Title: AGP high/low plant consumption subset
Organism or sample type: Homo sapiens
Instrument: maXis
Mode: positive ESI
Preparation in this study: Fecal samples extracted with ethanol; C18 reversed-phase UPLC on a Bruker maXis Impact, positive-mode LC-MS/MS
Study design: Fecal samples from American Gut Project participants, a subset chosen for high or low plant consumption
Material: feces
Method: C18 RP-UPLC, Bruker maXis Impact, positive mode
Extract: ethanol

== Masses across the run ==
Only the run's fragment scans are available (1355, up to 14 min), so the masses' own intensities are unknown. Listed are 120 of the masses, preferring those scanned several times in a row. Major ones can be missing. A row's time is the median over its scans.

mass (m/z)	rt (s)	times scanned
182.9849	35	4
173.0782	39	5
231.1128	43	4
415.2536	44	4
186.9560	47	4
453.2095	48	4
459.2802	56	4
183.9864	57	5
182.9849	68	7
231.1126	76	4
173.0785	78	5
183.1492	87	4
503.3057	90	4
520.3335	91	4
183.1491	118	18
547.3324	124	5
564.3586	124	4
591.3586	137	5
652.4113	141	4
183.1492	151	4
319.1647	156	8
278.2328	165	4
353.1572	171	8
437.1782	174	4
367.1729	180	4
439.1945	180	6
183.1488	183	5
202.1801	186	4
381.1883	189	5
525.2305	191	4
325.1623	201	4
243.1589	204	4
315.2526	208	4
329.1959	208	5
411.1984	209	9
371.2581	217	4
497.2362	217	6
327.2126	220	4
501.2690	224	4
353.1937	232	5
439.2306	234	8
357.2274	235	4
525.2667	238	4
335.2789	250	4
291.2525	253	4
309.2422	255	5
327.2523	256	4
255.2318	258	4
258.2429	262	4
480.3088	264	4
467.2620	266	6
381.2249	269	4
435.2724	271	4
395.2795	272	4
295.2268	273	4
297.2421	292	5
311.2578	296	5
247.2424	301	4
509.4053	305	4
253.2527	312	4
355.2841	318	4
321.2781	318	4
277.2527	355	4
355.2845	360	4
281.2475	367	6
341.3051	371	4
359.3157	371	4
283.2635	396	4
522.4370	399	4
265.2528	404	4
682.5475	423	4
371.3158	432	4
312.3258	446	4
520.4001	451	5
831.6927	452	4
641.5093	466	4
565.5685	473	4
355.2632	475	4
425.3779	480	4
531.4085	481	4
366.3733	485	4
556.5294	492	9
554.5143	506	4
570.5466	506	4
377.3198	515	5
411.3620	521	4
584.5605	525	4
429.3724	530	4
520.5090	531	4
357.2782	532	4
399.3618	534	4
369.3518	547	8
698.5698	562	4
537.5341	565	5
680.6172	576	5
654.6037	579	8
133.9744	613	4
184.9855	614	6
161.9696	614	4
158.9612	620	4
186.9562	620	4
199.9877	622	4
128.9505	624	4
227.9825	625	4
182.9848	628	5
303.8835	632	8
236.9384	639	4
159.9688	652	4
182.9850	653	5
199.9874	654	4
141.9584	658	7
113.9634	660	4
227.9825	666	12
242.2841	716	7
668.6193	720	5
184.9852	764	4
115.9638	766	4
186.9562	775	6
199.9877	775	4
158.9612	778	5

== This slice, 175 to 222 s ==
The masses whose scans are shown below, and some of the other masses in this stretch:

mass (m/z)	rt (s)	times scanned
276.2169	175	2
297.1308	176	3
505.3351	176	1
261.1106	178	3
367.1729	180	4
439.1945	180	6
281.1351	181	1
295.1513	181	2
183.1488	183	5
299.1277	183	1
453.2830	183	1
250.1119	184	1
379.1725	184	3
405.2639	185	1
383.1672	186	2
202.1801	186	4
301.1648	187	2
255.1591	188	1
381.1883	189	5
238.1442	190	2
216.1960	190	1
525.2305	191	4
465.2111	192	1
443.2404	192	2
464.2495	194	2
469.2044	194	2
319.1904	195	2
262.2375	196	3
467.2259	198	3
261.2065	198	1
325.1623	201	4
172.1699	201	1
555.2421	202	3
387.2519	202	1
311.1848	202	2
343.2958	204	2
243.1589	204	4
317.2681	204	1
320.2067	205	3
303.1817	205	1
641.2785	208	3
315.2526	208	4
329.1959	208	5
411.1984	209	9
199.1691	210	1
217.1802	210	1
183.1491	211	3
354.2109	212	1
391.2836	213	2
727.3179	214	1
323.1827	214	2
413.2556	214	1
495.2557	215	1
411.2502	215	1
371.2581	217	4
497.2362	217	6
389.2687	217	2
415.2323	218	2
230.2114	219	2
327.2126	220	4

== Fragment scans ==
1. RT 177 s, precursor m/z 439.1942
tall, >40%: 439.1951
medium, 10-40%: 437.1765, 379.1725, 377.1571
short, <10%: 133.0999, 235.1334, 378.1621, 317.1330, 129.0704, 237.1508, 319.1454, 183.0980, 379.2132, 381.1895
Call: Ion formula probably C20H32NaO9+. This scan alone may not settle the call. (p = 0.80).
Annotated peaks:
129.0704 = C10H9+
133.0999 = C10H13+
183.0980 = C8H16NaO3+
235.1334 = C14H19O3+
379.1725 = C18H28NaO7+ (C2H4O2 lost)
381.1895 = C20H29O7+
439.1951 = C20H32NaO9+ precursor

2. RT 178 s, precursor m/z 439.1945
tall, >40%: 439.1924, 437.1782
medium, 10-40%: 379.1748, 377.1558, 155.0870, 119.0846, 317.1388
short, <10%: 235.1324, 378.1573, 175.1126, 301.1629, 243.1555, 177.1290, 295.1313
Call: Ion formula probably C20H32NaO9+. This scan alone may not settle the call.

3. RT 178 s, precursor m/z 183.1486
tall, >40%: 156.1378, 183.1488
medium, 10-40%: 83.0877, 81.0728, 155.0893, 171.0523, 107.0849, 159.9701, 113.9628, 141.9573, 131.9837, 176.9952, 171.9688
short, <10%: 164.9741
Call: Ion formula C10H19N2O+; adduct and structure open. This scan alone may not settle the call.

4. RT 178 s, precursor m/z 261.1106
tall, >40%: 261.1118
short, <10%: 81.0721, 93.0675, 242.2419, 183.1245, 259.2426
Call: Ion formula C15H17O4+; adduct and structure open. This scan alone may not settle the call.

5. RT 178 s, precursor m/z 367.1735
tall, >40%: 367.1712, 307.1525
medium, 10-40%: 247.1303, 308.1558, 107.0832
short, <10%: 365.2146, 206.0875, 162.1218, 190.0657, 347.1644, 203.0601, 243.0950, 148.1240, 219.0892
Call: Ion formula probably C17H28NaO7+. This scan alone may not settle the call. (p = 0.80).
Annotated peaks:
148.1240 = C11H16+•
247.1303 = C13H20NaO3+
307.1525 = C17H23O5+
367.1712 = C17H28NaO7+ precursor

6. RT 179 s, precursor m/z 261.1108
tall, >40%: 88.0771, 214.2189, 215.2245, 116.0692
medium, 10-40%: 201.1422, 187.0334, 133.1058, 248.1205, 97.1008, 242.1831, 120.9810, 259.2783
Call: Ion formula probably C15H17O4+. This scan alone may not settle the call.

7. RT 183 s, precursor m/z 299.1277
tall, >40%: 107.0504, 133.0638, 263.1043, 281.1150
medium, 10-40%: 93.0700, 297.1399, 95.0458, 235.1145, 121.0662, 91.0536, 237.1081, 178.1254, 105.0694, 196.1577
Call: Ion formula C18H19O4+; adduct and structure open.

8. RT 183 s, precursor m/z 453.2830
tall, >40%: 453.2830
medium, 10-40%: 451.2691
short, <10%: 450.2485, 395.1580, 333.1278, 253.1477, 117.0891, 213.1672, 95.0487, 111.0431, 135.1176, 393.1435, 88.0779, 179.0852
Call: Unassigned.

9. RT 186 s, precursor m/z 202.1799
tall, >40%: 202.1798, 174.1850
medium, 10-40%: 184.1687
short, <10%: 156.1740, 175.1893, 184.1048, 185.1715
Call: C11H24NO2+; most likely C11H23NO2 as [M+H]+. No structure assigned. (p = 0.97).
Candidates for C11H23NO2 [M+H]+, with the chance of each:
0.18 CCCCCCCCN(C=O)CCO (in silico)
0.82 other
Annotated peaks:
156.1740 = C10H22N+ (CH2O2 lost)
174.1850 = C10H24NO+ (CO lost)
184.1687 = C11H22NO+ (H2O lost)
202.1798 = C11H24NO2+ precursor

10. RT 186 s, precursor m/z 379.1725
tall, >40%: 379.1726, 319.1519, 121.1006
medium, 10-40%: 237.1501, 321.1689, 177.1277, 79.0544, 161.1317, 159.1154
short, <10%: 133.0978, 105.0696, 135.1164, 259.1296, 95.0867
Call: C18H28NaO7+; most likely C18H28O7 as [M+Na]+. No structure assigned. (p = 0.94).
Annotated peaks:
79.0544 = C6H7+
105.0696 = C8H9+
121.1006 = C9H13+
135.1164 = C10H15+
161.1317 = C12H17+
177.1277 = C12H17O+
259.1296 = C14H20NaO3+
319.1519 = C16H24NaO5+ (C2H4O2 lost)
321.1689 = C18H25O5+
379.1726 = C18H28NaO7+ precursor

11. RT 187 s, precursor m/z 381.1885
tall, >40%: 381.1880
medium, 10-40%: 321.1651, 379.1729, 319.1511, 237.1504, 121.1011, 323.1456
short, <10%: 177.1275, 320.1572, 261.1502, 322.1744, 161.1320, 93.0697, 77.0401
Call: C18H30NaO7+; most likely C18H30O7 as [M+Na]+. No structure assigned. (p = 0.96).
Candidates for C18H30O7 [M+Na]+, with the chance of each:
0.16 2-[6-(2,4-diacetyloxybutyl)-3-methyloxan-2-yl]ethyl acetate, CC(=O)OCCC(CC1CCC(C)C(CCOC(C)=O)O1)OC(C)=O
0.84 other
Annotated peaks:
93.0697 = C7H9+
121.1011 = C9H13+
161.1320 = C12H17+
177.1275 = C12H17O+
319.1511 = C16H24NaO5+ (C2H6O2 lost)
321.1651 = C16H26NaO5+ (C2H4O2 lost)
323.1456 = C15H24NaO6+ (C3H6O lost)
381.1880 = C18H30NaO7+ precursor

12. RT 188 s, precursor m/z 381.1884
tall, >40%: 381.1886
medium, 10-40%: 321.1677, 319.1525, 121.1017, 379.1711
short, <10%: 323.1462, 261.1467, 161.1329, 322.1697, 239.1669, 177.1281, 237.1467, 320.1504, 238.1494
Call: C18H30NaO7+; most likely C18H30O7 as [M+Na]+. No structure assigned. (p = 0.96).
Candidates for C18H30O7 [M+Na]+, with the chance of each:
0.16 2-[6-(2,4-diacetyloxybutyl)-3-methyloxan-2-yl]ethyl acetate, CC(=O)OCCC(CC1CCC(C)C(CCOC(C)=O)O1)OC(C)=O
0.84 other
Annotated peaks:
121.1017 = C9H13+
161.1329 = C12H17+
237.1467 = C12H22NaO3+
261.1467 = C14H22NaO3+
321.1677 = C16H26NaO5+ (C2H4O2 lost)
323.1462 = C15H24NaO6+ (C3H6O lost)
381.1886 = C18H30NaO7+ precursor

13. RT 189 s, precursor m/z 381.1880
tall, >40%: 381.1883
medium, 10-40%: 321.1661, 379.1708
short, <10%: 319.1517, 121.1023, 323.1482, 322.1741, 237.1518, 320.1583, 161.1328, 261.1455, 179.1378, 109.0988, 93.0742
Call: C18H30NaO7+; most likely C18H30O7 as [M+Na]+. No structure assigned. (p = 0.96).
Candidates for C18H30O7 [M+Na]+, with the chance of each:
0.16 2-[6-(2,4-diacetyloxybutyl)-3-methyloxan-2-yl]ethyl acetate, CC(=O)OCCC(CC1CCC(C)C(CCOC(C)=O)O1)OC(C)=O
0.84 other
Annotated peaks:
161.1328 = C12H17+
261.1455 = C14H22NaO3+
319.1517 = C16H24NaO5+ (C2H6O2 lost)
320.1583 = C16H25NaO5+•
321.1661 = C16H26NaO5+ (C2H4O2 lost)
381.1883 = C18H30NaO7+ precursor

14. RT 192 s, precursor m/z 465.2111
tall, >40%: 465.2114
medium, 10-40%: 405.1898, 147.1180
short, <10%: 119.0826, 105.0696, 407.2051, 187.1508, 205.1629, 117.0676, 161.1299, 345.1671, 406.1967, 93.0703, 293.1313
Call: Losses from the precursor: C2H4O2 to 405.1898. Fragments with one fitting formula: 105.0696 C8H9+, 93.0703 C7H9+.

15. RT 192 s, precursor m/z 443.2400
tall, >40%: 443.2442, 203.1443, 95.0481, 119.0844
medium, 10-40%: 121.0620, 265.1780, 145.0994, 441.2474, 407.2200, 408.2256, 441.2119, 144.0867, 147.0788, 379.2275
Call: No annotation.

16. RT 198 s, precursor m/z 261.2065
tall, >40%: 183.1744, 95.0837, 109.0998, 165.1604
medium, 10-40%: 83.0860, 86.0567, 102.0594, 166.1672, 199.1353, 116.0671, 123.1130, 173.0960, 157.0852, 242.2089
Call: Ion formula probably C14H29O4+. This scan alone may not settle the call.

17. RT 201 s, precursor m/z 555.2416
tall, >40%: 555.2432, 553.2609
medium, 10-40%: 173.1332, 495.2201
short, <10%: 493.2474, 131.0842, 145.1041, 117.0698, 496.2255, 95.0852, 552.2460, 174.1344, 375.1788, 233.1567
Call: Losses from the precursor: C2H4O2 to 495.2201. Fragments with one fitting formula: 117.0698 C9H9+, 95.0852 C7H11+.

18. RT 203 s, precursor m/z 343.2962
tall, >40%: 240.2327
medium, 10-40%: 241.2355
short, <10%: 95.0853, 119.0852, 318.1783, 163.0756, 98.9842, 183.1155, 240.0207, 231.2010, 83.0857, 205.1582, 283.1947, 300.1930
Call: Ion formula C19H39N2O3+; adduct and structure open. (p = 0.98).
Annotated peaks:
95.0853 = C7H11+
119.0852 = C9H11+
163.0756 = C10H11O2+
240.2327 = C15H30NO+

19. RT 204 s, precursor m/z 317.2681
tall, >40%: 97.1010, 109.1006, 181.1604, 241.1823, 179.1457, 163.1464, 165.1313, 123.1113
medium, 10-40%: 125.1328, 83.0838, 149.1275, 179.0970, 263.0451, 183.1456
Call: Ion formula C18H37O4+; adduct and structure open. Some main peaks are unassigned, so the spectrum may be mixed.

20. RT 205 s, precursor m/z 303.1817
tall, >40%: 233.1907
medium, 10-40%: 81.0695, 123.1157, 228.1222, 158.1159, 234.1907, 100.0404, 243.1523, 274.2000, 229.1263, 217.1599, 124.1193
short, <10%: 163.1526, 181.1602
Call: Fragments with one fitting formula: 81.0695 C6H9+.

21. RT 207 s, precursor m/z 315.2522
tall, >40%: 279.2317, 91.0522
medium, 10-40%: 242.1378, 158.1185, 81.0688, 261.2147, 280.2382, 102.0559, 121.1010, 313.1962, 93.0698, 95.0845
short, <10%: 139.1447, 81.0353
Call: Ion formula C18H35O4+; adduct and structure open. (p = 0.97).
Annotated peaks:
81.0688 = C6H9+
93.0698 = C7H9+
95.0845 = C7H11+
121.1010 = C9H13+
279.2317 = C18H31O2+ (2 H2O lost)

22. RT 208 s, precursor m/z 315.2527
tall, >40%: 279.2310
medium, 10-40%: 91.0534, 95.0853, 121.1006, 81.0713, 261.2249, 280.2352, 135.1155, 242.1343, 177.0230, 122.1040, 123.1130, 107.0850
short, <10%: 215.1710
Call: Ion formula C18H35O4+; adduct and structure open. (p = 1.00).
Annotated peaks:
91.0534 = C7H7+
95.0853 = C7H11+
107.0850 = C8H11+
121.1006 = C9H13+
279.2310 = C18H31O2+ (2 H2O lost)

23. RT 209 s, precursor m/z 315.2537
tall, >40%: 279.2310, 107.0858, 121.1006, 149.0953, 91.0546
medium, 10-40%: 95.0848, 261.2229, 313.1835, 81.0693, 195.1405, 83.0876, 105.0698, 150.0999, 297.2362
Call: Ion formula C18H35O4+; adduct and structure open. (p = 0.93).
Annotated peaks:
81.0693 = C6H9+
91.0546 = C7H7+
95.0848 = C7H11+
105.0698 = C8H9+
107.0858 = C8H11+
121.1006 = C9H13+
149.0953 = C10H13O+
279.2310 = C18H31O2+ (2 H2O lost)

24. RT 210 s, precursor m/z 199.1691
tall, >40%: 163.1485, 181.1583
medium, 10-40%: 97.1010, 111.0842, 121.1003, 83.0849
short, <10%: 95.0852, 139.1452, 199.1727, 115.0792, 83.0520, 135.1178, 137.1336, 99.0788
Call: Tentatively 5-Dodecanolide, CCCCCCCC1CCCC(=O)O1 (C12H22O2, [M+H]+). (p = 0.68). Class: Lactones.
Candidates for C12H22O2 [M+H]+, with the chance of each:
0.68 5-Dodecanolide, CCCCCCCC1CCCC(=O)O1
0.05 gamma-Dodecalactone, CCCCCCCCC1CCC(=O)O1
0.05 7-Hexyloxepan-2-one, CCCCCCC1CCCCC(=O)O1
0.22 other
Annotated peaks:
83.0849 = C6H11+
95.0852 = C7H11+
97.1010 = C7H13+
121.1003 = C9H13+
163.1485 = C12H19+ (2 H2O lost)
181.1583 = C12H21O+ (H2O lost)

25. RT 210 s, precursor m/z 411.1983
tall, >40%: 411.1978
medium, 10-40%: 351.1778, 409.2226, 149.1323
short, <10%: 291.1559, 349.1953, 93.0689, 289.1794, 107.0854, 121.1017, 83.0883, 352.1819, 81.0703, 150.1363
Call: C19H32NaO8+; most likely C19H32O8 as [M+Na]+. No structure assigned. (p = 0.95). Class: Carboxylic acids and derivatives.
Annotated peaks:
81.0703 = C6H9+
93.0689 = C7H9+
107.0854 = C8H11+
121.1017 = C9H13+
149.1323 = C11H17+
289.1794 = C18H25O3+
291.1559 = C15H24NaO4+
351.1778 = C17H28NaO6+ (C2H4O2 lost)
411.1978 = C19H32NaO8+ precursor

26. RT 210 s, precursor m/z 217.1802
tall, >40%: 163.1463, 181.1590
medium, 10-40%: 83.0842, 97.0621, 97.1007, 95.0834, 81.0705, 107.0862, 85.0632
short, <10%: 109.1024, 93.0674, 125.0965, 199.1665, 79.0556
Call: Ion formula probably C12H25O3+. Another ion of the same compound would help confirm this.

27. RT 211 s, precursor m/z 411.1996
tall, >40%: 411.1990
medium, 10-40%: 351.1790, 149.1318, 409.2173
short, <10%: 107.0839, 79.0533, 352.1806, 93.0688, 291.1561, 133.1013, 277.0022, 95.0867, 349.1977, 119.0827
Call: C19H32NaO8+; most likely C19H32O8 as [M+Na]+. No structure assigned. (p = 0.94).
Annotated peaks:
79.0533 = C6H7+
93.0688 = C7H9+
133.1013 = C10H13+
149.1318 = C11H17+
291.1561 = C15H24NaO4+
349.1977 = C18H30NaO5+ (CH2O3 lost)
351.1790 = C19H27O6+
411.1990 = C19H32NaO8+ precursor

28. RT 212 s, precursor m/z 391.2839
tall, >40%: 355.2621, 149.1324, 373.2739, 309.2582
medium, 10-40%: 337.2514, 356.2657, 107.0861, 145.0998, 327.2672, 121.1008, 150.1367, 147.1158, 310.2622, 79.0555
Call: C24H39O4+; most likely C24H38O4 as [M+H]+. No structure assigned. (p = 0.96). Class: Steroids and steroid derivatives.
Candidates for C24H38O4 [M+H]+, with the chance of each:
0.21 12-Ketolithocholic acid, CC(CCC(=O)O)C1CCC2C3CCC4CC(O)CCC4(C)C3CC(=O)C12C
0.06 3beta-Hydroxy-11-oxo-5beta-cholan-24-oic Acid, CC(CCC(=O)O)C1CCC2C3CCC4CC(O)CCC4(C)C3C(=O)CC12C
0.06 3a,7k-chenodeoxy-cholic-acid, CC(CCC(=O)O)C1CCC2C3C(=O)CC4CC(O)CCC4(C)C3CCC12C
0.03 7beta-Hydroxy-12-oxo-5beta-cholan-24-oic Acid, CC(CCC(=O)O)C1CCC2C3C(O)CC4CCCCC4(C)C3CC(=O)C12C
0.64 other
Annotated peaks:
107.0861 = C8H11+
121.1008 = C9H13+
147.1158 = C11H15+
149.1324 = C11H17+
309.2582 = C23H33+
327.2672 = C23H35O+ (CH2O2 + H2O lost)
337.2514 = C24H33O+ (3 H2O lost)
355.2621 = C24H35O2+ (2 H2O lost)
373.2739 = C24H37O3+ (H2O lost)

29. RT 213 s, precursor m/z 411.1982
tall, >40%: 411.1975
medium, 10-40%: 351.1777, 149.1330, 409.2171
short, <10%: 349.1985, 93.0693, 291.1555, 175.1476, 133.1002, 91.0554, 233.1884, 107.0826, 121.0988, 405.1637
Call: Ion formula C19H32NaO8+; adduct and structure open. (p = 0.91).
Annotated peaks:
93.0693 = C7H9+
133.1002 = C10H13+
149.1330 = C11H17+
175.1476 = C13H19+
291.1555 = C15H24NaO4+
349.1985 = C18H30NaO5+ (CH2O3 lost)
351.1777 = C17H28NaO6+ (C2H4O2 lost)
411.1975 = C19H32NaO8+ precursor

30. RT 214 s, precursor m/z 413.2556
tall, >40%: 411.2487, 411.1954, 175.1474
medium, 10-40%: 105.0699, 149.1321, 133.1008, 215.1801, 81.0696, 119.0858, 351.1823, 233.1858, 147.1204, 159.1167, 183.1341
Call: Fragments with one fitting formula: 159.1167 C12H15+, 149.1321 C11H17+, 133.1008 C10H13+, 119.0858 C9H11+, 105.0699 C8H9+, 81.0696 C6H9+.

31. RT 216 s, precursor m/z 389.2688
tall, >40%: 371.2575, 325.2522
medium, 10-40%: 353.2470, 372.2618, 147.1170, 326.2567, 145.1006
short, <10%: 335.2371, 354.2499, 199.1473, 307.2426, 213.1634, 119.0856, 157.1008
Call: Ion formula C24H37O4+; adduct and structure open. (p = 1.00). Class: Steroids and steroid derivatives.
Annotated peaks:
119.0856 = C9H11+
145.1006 = C11H13+
147.1170 = C11H15+
157.1008 = C12H13+
199.1473 = C15H19+
213.1634 = C16H21+
307.2426 = C23H31+
325.2522 = C23H33O+ (CH2O2 + H2O lost)
335.2371 = C24H31O+ (3 H2O lost)
353.2470 = C24H33O2+ (2 H2O lost)
371.2575 = C24H35O3+ (H2O lost)

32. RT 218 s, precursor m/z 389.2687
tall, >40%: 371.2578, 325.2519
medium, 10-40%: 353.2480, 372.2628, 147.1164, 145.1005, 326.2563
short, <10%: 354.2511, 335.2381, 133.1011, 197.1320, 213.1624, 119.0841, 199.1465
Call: Ion formula C24H37O4+; adduct and structure open. (p = 1.00).
Annotated peaks:
133.1011 = C10H13+
145.1005 = C11H13+
147.1164 = C11H15+
197.1320 = C15H17+
213.1624 = C16H21+
325.2519 = C23H33O+ (CH2O2 + H2O lost)
353.2480 = C24H33O2+ (2 H2O lost)
371.2578 = C24H35O3+ (H2O lost)

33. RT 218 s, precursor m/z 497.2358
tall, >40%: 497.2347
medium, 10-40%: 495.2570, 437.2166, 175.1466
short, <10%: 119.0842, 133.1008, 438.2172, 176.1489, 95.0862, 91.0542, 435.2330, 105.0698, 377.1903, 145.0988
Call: Fragments with one fitting formula: 133.1008 C10H13+, 105.0698 C8H9+, 91.0542 C7H7+. Commonly read as 91.0542 (benzyl or tropylium), though other structures fit.

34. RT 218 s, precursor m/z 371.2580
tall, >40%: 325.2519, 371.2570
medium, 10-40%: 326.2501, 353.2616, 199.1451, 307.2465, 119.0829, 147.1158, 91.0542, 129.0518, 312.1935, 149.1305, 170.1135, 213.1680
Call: Ion formula C24H35O3+; adduct and structure open. Some main peaks are unassigned, so the spectrum may be mixed.

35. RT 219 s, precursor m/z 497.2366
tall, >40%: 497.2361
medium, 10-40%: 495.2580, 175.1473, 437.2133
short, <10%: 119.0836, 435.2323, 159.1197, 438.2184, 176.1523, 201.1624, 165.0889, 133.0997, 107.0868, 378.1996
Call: Ion formula probably C23H38NaO10+.

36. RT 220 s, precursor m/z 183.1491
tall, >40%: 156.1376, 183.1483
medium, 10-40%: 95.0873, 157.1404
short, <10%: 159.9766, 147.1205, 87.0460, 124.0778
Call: C10H19N2O+; most likely C10H18N2O as [M+H]+. No structure assigned. This scan alone may not settle the call. (p = 0.92).
Annotated peaks:
156.1376 = C9H18NO+ (HCN lost)
183.1483 = C10H19N2O+ precursor

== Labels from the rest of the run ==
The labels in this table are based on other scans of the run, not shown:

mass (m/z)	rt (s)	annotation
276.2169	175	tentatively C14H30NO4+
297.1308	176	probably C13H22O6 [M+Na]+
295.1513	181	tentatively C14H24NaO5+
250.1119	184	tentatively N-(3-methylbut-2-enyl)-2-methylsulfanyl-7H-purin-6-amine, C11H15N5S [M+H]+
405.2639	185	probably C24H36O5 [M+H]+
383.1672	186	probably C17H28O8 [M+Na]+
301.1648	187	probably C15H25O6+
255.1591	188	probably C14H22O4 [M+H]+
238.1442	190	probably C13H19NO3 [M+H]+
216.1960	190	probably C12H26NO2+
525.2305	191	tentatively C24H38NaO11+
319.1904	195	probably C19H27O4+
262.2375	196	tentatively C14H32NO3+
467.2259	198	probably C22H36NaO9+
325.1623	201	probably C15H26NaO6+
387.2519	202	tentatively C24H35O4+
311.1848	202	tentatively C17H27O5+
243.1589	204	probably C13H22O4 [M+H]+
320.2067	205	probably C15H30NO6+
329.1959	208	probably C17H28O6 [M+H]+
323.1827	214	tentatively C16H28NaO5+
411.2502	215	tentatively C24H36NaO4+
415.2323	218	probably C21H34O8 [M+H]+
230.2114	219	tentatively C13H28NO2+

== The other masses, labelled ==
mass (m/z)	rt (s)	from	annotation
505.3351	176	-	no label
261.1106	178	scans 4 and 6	probably C15H17O4+
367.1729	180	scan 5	tentatively C17H28NaO7+
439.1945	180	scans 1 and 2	tentatively C20H32NaO9+
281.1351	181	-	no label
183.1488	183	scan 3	probably C10H19N2O+
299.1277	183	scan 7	probably C18H19O4+
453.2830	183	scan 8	no label
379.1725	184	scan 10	probably C18H28O7 [M+Na]+
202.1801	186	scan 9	probably C11H23NO2 [M+H]+
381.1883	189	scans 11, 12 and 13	probably C18H30O7 [M+Na]+
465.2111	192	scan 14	no label
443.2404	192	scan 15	no label
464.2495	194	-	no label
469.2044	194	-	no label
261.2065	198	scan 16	tentatively C14H29O4+
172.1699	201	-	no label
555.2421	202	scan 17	no label
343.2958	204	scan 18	C19H39N2O3+
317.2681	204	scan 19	probably C18H37O4+ (the spectrum may be mixed)
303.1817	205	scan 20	no label
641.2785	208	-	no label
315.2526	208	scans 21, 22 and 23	C18H35O4+
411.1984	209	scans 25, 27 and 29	probably C19H32O8 [M+Na]+
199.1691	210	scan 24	tentatively 5-Dodecanolide, C12H22O2 [M+H]+
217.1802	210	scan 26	tentatively C12H25O3+
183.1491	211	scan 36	probably C10H18N2O [M+H]+
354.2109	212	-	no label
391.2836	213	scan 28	probably C24H38O4 [M+H]+
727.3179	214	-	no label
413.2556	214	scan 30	no label
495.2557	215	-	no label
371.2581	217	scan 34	probably C24H35O3+ (the spectrum may be mixed)
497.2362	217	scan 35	tentatively C23H38NaO10+
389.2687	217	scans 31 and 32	C24H37O4+
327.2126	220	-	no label